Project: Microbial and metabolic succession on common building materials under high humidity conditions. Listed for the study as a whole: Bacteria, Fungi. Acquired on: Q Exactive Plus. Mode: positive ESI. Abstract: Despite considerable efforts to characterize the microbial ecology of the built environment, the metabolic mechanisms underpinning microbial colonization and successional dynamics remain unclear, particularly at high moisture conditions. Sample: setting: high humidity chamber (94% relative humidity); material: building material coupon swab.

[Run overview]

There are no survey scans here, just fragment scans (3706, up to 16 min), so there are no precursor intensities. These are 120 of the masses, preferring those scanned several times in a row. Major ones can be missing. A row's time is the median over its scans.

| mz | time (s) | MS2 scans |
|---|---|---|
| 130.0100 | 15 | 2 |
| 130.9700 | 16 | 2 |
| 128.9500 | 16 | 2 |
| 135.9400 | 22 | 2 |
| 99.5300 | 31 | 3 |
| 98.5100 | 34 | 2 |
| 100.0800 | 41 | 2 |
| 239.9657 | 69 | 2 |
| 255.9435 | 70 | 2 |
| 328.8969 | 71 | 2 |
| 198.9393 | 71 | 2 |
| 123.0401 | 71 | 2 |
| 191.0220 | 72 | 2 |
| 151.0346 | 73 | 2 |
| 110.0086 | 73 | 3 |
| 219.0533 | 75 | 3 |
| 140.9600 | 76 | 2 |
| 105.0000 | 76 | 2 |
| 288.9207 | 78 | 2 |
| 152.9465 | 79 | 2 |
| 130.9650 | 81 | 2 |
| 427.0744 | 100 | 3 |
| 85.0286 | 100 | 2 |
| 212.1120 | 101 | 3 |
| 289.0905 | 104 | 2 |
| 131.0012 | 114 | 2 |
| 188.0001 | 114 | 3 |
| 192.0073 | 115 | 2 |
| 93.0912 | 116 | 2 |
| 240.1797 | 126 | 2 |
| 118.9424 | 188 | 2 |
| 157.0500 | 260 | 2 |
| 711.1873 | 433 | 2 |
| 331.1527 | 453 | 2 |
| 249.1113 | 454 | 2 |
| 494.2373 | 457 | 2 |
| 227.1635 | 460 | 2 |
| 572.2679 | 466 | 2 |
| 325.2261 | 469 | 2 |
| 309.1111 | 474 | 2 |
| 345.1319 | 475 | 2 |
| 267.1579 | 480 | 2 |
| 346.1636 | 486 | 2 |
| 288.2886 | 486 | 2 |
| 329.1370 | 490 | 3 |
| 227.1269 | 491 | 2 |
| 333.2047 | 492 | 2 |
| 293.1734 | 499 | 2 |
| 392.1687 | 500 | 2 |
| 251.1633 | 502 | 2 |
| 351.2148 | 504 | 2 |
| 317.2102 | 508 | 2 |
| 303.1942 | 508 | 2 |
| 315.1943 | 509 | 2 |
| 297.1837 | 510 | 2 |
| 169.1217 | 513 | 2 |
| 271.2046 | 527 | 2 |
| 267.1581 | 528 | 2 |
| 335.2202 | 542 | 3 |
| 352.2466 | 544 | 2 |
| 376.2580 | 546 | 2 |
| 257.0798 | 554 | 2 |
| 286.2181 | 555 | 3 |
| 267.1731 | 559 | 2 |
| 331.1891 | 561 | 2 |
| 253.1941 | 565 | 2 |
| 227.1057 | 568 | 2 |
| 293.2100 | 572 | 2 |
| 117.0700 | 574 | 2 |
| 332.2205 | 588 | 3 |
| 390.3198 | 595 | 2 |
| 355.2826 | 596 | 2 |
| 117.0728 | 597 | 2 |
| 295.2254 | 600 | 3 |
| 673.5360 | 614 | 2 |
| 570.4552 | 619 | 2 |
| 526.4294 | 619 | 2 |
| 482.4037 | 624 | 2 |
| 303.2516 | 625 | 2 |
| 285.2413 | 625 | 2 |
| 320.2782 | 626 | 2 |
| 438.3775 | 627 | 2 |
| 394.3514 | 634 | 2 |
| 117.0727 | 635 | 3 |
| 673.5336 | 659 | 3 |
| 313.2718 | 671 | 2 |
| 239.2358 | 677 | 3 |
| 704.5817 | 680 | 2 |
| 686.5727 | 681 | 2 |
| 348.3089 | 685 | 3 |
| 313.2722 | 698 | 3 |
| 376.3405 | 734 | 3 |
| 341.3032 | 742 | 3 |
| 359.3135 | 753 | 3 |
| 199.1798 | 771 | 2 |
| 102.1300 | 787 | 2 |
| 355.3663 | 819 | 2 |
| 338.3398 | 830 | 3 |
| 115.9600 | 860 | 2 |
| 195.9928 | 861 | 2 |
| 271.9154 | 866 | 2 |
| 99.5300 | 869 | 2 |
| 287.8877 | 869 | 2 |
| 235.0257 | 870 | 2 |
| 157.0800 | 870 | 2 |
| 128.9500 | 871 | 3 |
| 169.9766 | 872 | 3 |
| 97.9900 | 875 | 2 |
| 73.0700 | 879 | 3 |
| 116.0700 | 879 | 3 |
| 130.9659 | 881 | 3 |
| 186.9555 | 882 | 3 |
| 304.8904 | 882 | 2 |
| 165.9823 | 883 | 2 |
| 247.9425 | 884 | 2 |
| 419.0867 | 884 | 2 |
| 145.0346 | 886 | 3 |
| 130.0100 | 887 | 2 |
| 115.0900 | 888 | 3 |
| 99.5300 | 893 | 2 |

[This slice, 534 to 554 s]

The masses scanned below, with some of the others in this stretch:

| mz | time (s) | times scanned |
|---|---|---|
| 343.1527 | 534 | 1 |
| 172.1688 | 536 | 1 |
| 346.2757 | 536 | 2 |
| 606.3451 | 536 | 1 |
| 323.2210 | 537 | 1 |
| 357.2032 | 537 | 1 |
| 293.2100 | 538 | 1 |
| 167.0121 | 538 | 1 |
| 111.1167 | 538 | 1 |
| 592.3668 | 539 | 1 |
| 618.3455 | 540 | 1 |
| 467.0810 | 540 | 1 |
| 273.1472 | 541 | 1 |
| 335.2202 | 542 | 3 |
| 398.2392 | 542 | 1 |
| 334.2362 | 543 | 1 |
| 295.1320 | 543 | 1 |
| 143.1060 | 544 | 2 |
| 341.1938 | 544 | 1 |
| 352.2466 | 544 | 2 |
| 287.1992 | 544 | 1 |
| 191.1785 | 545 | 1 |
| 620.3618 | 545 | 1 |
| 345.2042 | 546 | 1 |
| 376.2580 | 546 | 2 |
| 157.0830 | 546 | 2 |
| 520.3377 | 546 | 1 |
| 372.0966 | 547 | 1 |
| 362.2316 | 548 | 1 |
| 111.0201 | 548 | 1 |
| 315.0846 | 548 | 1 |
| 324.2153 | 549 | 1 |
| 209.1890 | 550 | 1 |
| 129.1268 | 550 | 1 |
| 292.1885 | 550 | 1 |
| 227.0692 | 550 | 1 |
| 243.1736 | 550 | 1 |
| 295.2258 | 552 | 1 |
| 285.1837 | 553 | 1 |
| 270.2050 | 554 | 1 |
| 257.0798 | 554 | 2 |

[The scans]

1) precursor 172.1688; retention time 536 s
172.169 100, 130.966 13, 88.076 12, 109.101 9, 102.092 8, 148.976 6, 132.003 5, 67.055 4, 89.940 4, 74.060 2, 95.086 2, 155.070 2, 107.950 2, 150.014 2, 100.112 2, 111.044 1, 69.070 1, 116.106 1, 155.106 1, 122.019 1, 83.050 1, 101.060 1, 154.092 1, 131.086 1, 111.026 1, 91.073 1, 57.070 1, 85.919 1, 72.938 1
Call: Likely formula C10H21NO ([M+H]+, ion C10H22NO+). (p = 0.96).
Chance of each structure for C10H21NO [M+H]+:
  0.19 Decanamide, CCCCCCCCCC(N)=O
  0.08 N,N-Dimethyloctanamide, CCCCCCCC(=O)N(C)C
  0.73 other
Annotated peaks:
  172.169 = C10H22NO+ (precursor)
  116.106 = C6H14NO+
  109.101 = C8H13+
  102.092 = C5H12NO+
  100.112 = C6H14N+
  95.086 = C7H11+
  88.076 = C4H10NO+
  83.050 = C5H7O+
  74.060 = C3H8NO+
  69.070 = C5H9+
  67.055 = C5H7+
  57.070 = C4H9+

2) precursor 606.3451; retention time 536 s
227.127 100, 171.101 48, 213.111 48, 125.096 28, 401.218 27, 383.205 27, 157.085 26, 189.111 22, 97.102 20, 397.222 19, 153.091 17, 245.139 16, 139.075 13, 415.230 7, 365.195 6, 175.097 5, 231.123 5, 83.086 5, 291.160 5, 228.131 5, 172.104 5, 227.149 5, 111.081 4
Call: Tentative composition C29H52NO12+.
Annotated peaks:
  415.230 = C21H35O8+
  401.218 = C20H33O8+
  397.222 = C21H33O7+
  383.205 = C20H31O7+
  291.160 = C17H23O4+
  245.139 = C12H21O5+
  231.123 = C11H19O5+
  227.127 = C12H19O4+
  213.111 = C11H17O4+
  189.111 = C9H17O4+
  175.097 = C8H15O4+
  171.101 = C9H15O3+
  157.085 = C8H13O3+
  153.091 = C9H13O2+
  139.075 = C8H11O2+
  125.096 = C8H13O+
  111.081 = C7H11O+
  97.102 = C7H13+
  83.086 = C6H11+

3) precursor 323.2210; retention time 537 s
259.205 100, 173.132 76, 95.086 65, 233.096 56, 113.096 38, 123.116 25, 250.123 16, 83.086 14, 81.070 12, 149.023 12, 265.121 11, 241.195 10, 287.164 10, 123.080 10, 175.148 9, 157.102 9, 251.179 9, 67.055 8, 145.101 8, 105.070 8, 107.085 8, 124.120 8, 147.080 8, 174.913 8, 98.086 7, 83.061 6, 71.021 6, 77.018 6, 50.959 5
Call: Tentative composition C19H31O4+. (p = 0.65).
Annotated peaks:
  259.205 = C18H27O+
  251.179 = C19H23+
  241.195 = C18H25+
  175.148 = C13H19+
  173.132 = C13H17+
  149.023 = C8H5O3+
  147.080 = C10H11O+
  145.101 = C11H13+
  123.116 = C9H15+
  123.080 = C8H11O+
  113.096 = C7H13O+
  107.085 = C8H11+
  105.070 = C8H9+
  95.086 = C7H11+
  83.086 = C6H11+
  81.070 = C6H9+
  67.055 = C5H7+

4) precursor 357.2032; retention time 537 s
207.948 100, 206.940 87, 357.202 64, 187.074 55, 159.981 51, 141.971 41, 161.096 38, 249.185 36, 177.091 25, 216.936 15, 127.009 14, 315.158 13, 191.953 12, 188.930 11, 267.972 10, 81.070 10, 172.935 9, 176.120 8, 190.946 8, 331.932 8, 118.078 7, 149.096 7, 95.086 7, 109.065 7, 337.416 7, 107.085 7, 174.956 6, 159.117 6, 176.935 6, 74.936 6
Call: Tentative composition C20H30NaO4+. This scan alone may not settle the call. Some main peaks are unassigned, so the spectrum may be mixed.

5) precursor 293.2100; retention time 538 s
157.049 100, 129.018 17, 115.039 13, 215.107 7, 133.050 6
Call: The ion is C18H29O3+. This scan alone may not settle the call. Some main peaks are unassigned, so the spectrum may be mixed.

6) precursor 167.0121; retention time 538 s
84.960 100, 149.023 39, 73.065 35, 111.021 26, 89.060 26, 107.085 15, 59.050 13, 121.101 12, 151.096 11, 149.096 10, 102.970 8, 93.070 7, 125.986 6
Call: Low-mass fragments fit 59.050 C3H7O+.

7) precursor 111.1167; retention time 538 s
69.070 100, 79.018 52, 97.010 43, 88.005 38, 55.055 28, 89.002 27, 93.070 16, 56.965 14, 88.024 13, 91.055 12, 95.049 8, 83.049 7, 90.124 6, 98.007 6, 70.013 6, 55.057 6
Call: The ion is C8H15+. This scan alone may not settle the call.

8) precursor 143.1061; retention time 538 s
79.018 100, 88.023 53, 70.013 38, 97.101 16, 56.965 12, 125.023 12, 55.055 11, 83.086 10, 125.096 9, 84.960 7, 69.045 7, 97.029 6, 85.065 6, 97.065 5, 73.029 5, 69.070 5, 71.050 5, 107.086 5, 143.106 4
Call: Likely formula C8H14O2 ([M+H]+, ion C8H15O2+). Some main peaks are unassigned, so the spectrum may be mixed.

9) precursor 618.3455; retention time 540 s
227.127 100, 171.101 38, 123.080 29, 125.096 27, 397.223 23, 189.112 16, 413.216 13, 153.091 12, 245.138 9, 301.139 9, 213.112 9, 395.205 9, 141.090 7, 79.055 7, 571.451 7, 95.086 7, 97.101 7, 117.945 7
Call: Tentative composition C30H52NO12+. This ion alone may not settle the call. (p = 0.53).
Annotated peaks:
  413.216 = C21H33O8+
  397.223 = C21H33O7+
  395.205 = C21H31O7+
  245.138 = C12H21O5+
  227.127 = C12H19O4+
  213.112 = C11H17O4+
  189.112 = C9H17O4+
  171.101 = C9H15O3+
  153.091 = C9H13O2+
  141.090 = C8H13O2+
  125.096 = C8H13O+
  123.080 = C8H11O+
  97.101 = C7H13+
  95.086 = C7H11+
  79.055 = C6H7+

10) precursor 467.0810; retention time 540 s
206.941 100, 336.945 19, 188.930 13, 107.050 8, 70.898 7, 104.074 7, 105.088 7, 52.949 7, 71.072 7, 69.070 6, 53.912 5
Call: Likely inorganic or metal-containing ion. (p = 0.80)

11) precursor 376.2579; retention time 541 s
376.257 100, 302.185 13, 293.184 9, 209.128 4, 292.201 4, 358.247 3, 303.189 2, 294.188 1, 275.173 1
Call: Likely CC(C)(C)C(=O)Nc1cc(NC(=O)C(C)(C)C)cc(NC(=O)C(C)(C)C)c1 (C21H33N3O3, [M+H]+). (p = 0.76).
Chance of each structure for C21H33N3O3 [M+H]+:
  0.76 CC(C)(C)C(=O)Nc1cc(NC(=O)C(C)(C)C)cc(NC(=O)C(C)(C)C)c1
  0.24 other
Annotated peaks:
  376.257 = C21H34N3O3+ (precursor)
  358.247 = C21H32N3O2+
  302.185 = C17H24N3O2+
  293.184 = C16H25N2O3+
  292.201 = C16H26N3O2+ (piece *Nc1cc(NC(=O)C(C)(C)C)cc(NC(=O)C(C)(C)C)c1)
  209.128 = C11H17N2O2+

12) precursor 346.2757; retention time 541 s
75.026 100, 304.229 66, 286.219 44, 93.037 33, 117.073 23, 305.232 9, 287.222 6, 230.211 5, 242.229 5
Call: Candidate ion formulas, none certain: C19H40NO2S+ 0.30. Precursor loses C3H6 to 304.229.

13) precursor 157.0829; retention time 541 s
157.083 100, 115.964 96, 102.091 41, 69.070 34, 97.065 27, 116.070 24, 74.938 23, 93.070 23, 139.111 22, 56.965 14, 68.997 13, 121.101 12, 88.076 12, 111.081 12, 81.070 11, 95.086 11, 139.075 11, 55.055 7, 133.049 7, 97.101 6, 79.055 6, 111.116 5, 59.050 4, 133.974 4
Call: The ion is C6H14NaO3+. This ion alone may not settle the call. Some main peaks are unassigned, so the spectrum may be mixed.

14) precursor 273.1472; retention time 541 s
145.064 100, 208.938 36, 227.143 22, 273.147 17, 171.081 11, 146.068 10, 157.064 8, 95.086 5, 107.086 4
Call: [M+H]+ of C17H20O3; best candidate, uncertain: CC1(C(=O)O)CCCC2(C)c3ccccc3C(=O)CC12. (p = 0.52).
Chance of each structure for C17H20O3 [M+H]+:
  0.52 CC1(C(=O)O)CCCC2(C)c3ccccc3C(=O)CC12
  0.07 CC1(C(=O)O)CCCC2(C)c3ccccc3CC(=O)C12
  0.41 other
Annotated peaks:
  273.147 = C17H21O3+ (precursor)
  227.143 = C16H19O+
  171.081 = C12H11O+
  157.064 = C11H9O+
  145.064 = C10H9O+
  107.086 = C8H11+
  95.086 = C7H11+

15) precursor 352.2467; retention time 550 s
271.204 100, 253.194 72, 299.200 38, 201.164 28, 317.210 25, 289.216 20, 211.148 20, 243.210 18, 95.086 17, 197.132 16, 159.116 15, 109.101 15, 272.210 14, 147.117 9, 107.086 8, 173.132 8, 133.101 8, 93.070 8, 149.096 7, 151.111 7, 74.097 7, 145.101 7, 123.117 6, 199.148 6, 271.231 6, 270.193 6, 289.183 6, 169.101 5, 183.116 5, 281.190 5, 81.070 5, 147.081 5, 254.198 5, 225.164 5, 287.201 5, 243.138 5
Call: Likely formula C20H30O4 ([M+NH4]+, ion C20H34NO4+). (p = 0.96).
Chance of each structure for C20H30O4 [M+NH4]+:
  0.06 CC12CCC3(C1)C(=O)CC1C(C)(C(=O)O)CCCC1(C)C3C(O)C2
  0.05 CC12CCOC1C1C(=O)CC3C(C)(C(=O)O)CCCC3(C)C1CC2
  0.89 other
Annotated peaks:
  317.210 = C20H29O3+
  299.200 = C20H27O2+
  289.216 = C19H29O2+
  287.201 = C19H27O2+
  281.190 = C20H25O+
  271.204 = C19H27O+
  253.194 = C19H25+
  243.210 = C18H27+
  225.164 = C17H21+
  201.164 = C15H21+
  183.116 = C14H15+
  173.132 = C13H17+
  169.101 = C13H13+
  159.116 = C12H15+
  151.111 = C10H15O+
  149.096 = C10H13O+
  147.117 = C11H15+
  147.081 = C10H11O+
  145.101 = C11H13+
  133.101 = C10H13+
  123.117 = C9H15+
  109.101 = C8H13+
  107.086 = C8H11+
  95.086 = C7H11+
  93.070 = C7H9+
  81.070 = C6H9+

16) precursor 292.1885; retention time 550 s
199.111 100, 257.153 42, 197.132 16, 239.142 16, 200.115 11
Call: Likely formula C17H22O3 ([M+NH4]+, ion C17H26NO3+). (p = 0.98).
Annotated peaks:
  257.153 = C17H21O2+
  239.142 = C17H19O+
  199.111 = C14H15O+
  197.132 = C15H17+

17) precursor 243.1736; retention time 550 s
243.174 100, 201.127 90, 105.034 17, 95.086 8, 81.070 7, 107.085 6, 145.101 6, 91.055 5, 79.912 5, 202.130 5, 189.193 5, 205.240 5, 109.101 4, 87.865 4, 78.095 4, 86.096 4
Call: The ion is C17H23O+. (p = 0.90).
Annotated peaks:
  243.174 = C17H23O+ (precursor)
  201.127 = C14H17O+
  145.101 = C11H13+
  109.101 = C8H13+
  107.085 = C8H11+
  105.034 = C7H5O+
  95.086 = C7H11+
  91.055 = C7H7+
  81.070 = C6H9+

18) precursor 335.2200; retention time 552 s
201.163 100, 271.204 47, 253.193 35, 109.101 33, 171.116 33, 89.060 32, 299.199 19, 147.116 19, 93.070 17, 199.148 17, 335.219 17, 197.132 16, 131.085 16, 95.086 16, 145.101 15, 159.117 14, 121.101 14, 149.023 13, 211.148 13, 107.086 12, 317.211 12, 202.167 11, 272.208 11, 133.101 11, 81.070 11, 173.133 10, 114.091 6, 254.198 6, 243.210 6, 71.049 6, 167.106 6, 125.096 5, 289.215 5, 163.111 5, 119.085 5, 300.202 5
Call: Appears at about the same time as scan 15, and together they fit one molecule, C20H30O4, as [M+NH4]+ there and [M+H]+ here. That would make the ion C20H31O4+.
Chance of each structure for C20H30O4 [M+H]+:
  0.08 CC(C)C1(O)C=C2C(=O)CC3C(C)(C(=O)O)CCCC3(C)C2CC1
  0.04 CC1(C(=O)O)CCCC2(C)C3CC4OC(C)(C)C4(O)C=C3CCC12
  0.88 other
Annotated peaks:
  335.219 = C20H31O4+ (precursor)
  317.211 = C20H29O3+
  299.199 = C20H27O2+
  289.215 = C19H29O2+
  271.204 = C19H27O+
  253.193 = C19H25+
  243.210 = C18H27+
  201.163 = C15H21+
  199.148 = C15H19+
  173.133 = C13H17+
  171.116 = C13H15+
  167.106 = C10H15O2+
  163.111 = C11H15O+
  159.117 = C12H15+
  149.023 = C8H5O3+
  147.116 = C11H15+
  145.101 = C11H13+
  133.101 = C10H13+
  131.085 = C10H11+
  125.096 = C8H13O+
  121.101 = C9H13+
  119.085 = C9H11+
  109.101 = C8H13+
  107.086 = C8H11+
  95.086 = C7H11+
  93.070 = C7H9+
  81.070 = C6H9+
  71.049 = C4H7O+

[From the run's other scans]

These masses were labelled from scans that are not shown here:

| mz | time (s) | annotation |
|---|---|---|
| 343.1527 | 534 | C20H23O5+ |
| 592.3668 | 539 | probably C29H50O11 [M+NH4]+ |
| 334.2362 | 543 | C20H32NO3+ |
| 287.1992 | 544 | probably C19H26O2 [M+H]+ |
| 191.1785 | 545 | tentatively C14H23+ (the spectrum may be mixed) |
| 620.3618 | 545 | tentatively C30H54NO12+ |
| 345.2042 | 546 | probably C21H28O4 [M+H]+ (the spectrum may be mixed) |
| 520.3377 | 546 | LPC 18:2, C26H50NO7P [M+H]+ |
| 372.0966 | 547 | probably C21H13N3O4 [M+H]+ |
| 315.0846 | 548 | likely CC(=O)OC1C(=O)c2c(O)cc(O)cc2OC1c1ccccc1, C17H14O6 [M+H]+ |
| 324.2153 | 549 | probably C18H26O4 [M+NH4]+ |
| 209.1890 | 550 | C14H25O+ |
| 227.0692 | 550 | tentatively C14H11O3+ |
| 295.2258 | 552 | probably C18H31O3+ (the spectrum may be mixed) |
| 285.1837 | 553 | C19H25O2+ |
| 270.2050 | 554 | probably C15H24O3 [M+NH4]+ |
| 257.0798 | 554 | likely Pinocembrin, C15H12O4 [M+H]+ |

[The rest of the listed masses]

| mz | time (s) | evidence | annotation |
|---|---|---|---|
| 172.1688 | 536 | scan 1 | probably C10H21NO [M+H]+ |
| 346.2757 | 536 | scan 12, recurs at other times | unlabelled (perhaps background, or a peak's tail) |
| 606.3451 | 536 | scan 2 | tentatively C29H52NO12+ |
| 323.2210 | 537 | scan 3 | tentatively C19H31O4+ |
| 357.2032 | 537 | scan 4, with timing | probably [M+Na]+ of the molecule that gives 335.2202 (C20H30O4) |
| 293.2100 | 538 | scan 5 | probably C18H29O3+ (the spectrum may be mixed) |
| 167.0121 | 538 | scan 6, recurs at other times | unlabelled (perhaps background, or a peak's tail) |
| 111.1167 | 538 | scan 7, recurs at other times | probably C8H15+ (perhaps background, or a peak's tail) |
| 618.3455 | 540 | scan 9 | tentatively C30H52NO12+ |
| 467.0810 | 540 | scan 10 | probably an inorganic or metal-containing ion |
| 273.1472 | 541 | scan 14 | tentatively CC1(C(=O)O)CCCC2(C)c3ccccc3C(=O)CC12, C17H20O3 [M+H]+ |
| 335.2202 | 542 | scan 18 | probably C20H30O4 [M+H]+ |
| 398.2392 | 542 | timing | probably [M+Na]+ of the molecule that gives 376.2580 (C21H33N3O3), usually a lab contaminant |
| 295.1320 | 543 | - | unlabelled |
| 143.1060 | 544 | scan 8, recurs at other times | probably C8H14O2 [M+H]+ (the spectrum may be mixed) (perhaps background, or a peak's tail) |
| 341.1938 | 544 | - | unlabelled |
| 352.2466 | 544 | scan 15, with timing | probably [M+NH4]+ of the molecule that gives 335.2202 (C20H30O4) |
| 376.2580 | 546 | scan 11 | likely CC(C)(C)C(=O)Nc1cc(NC(=O)C(C)(C)C)cc(NC(=O)C(C)(C)C)c1, C21H33N3O3 [M+H]+, usually a lab contaminant |
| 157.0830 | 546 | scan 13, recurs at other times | probably C6H14NaO3+ (the spectrum may be mixed) (perhaps background, or a peak's tail) |
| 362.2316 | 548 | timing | probably [M+NH4]+ of the molecule that gives 345.2042 (C21H28O4) |
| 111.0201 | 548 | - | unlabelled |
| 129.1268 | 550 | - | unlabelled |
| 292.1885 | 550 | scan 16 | probably C17H22O3 [M+NH4]+ |
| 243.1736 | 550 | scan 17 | C17H23O+ |

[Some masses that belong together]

- At 542 s, 3 masses probably come from one molecule, C20H30O4: 335.2202 [M+H]+, 357.2032 [M+Na]+ and 352.2466 [M+NH4]+.
- At 546 s, 2 masses probably come from one molecule, C21H28O4: 345.2042 [M+H]+ and 362.2316 [M+NH4]+.
- At 546 s, 2 masses probably come from one molecule, likely CC(C)(C)C(=O)Nc1cc(NC(=O)C(C)(C)C)cc(NC(=O)C(C)(C)C)c1 (C21H33N3O3), usually a lab contaminant: 376.2580 [M+H]+ and 398.2392 [M+Na]+.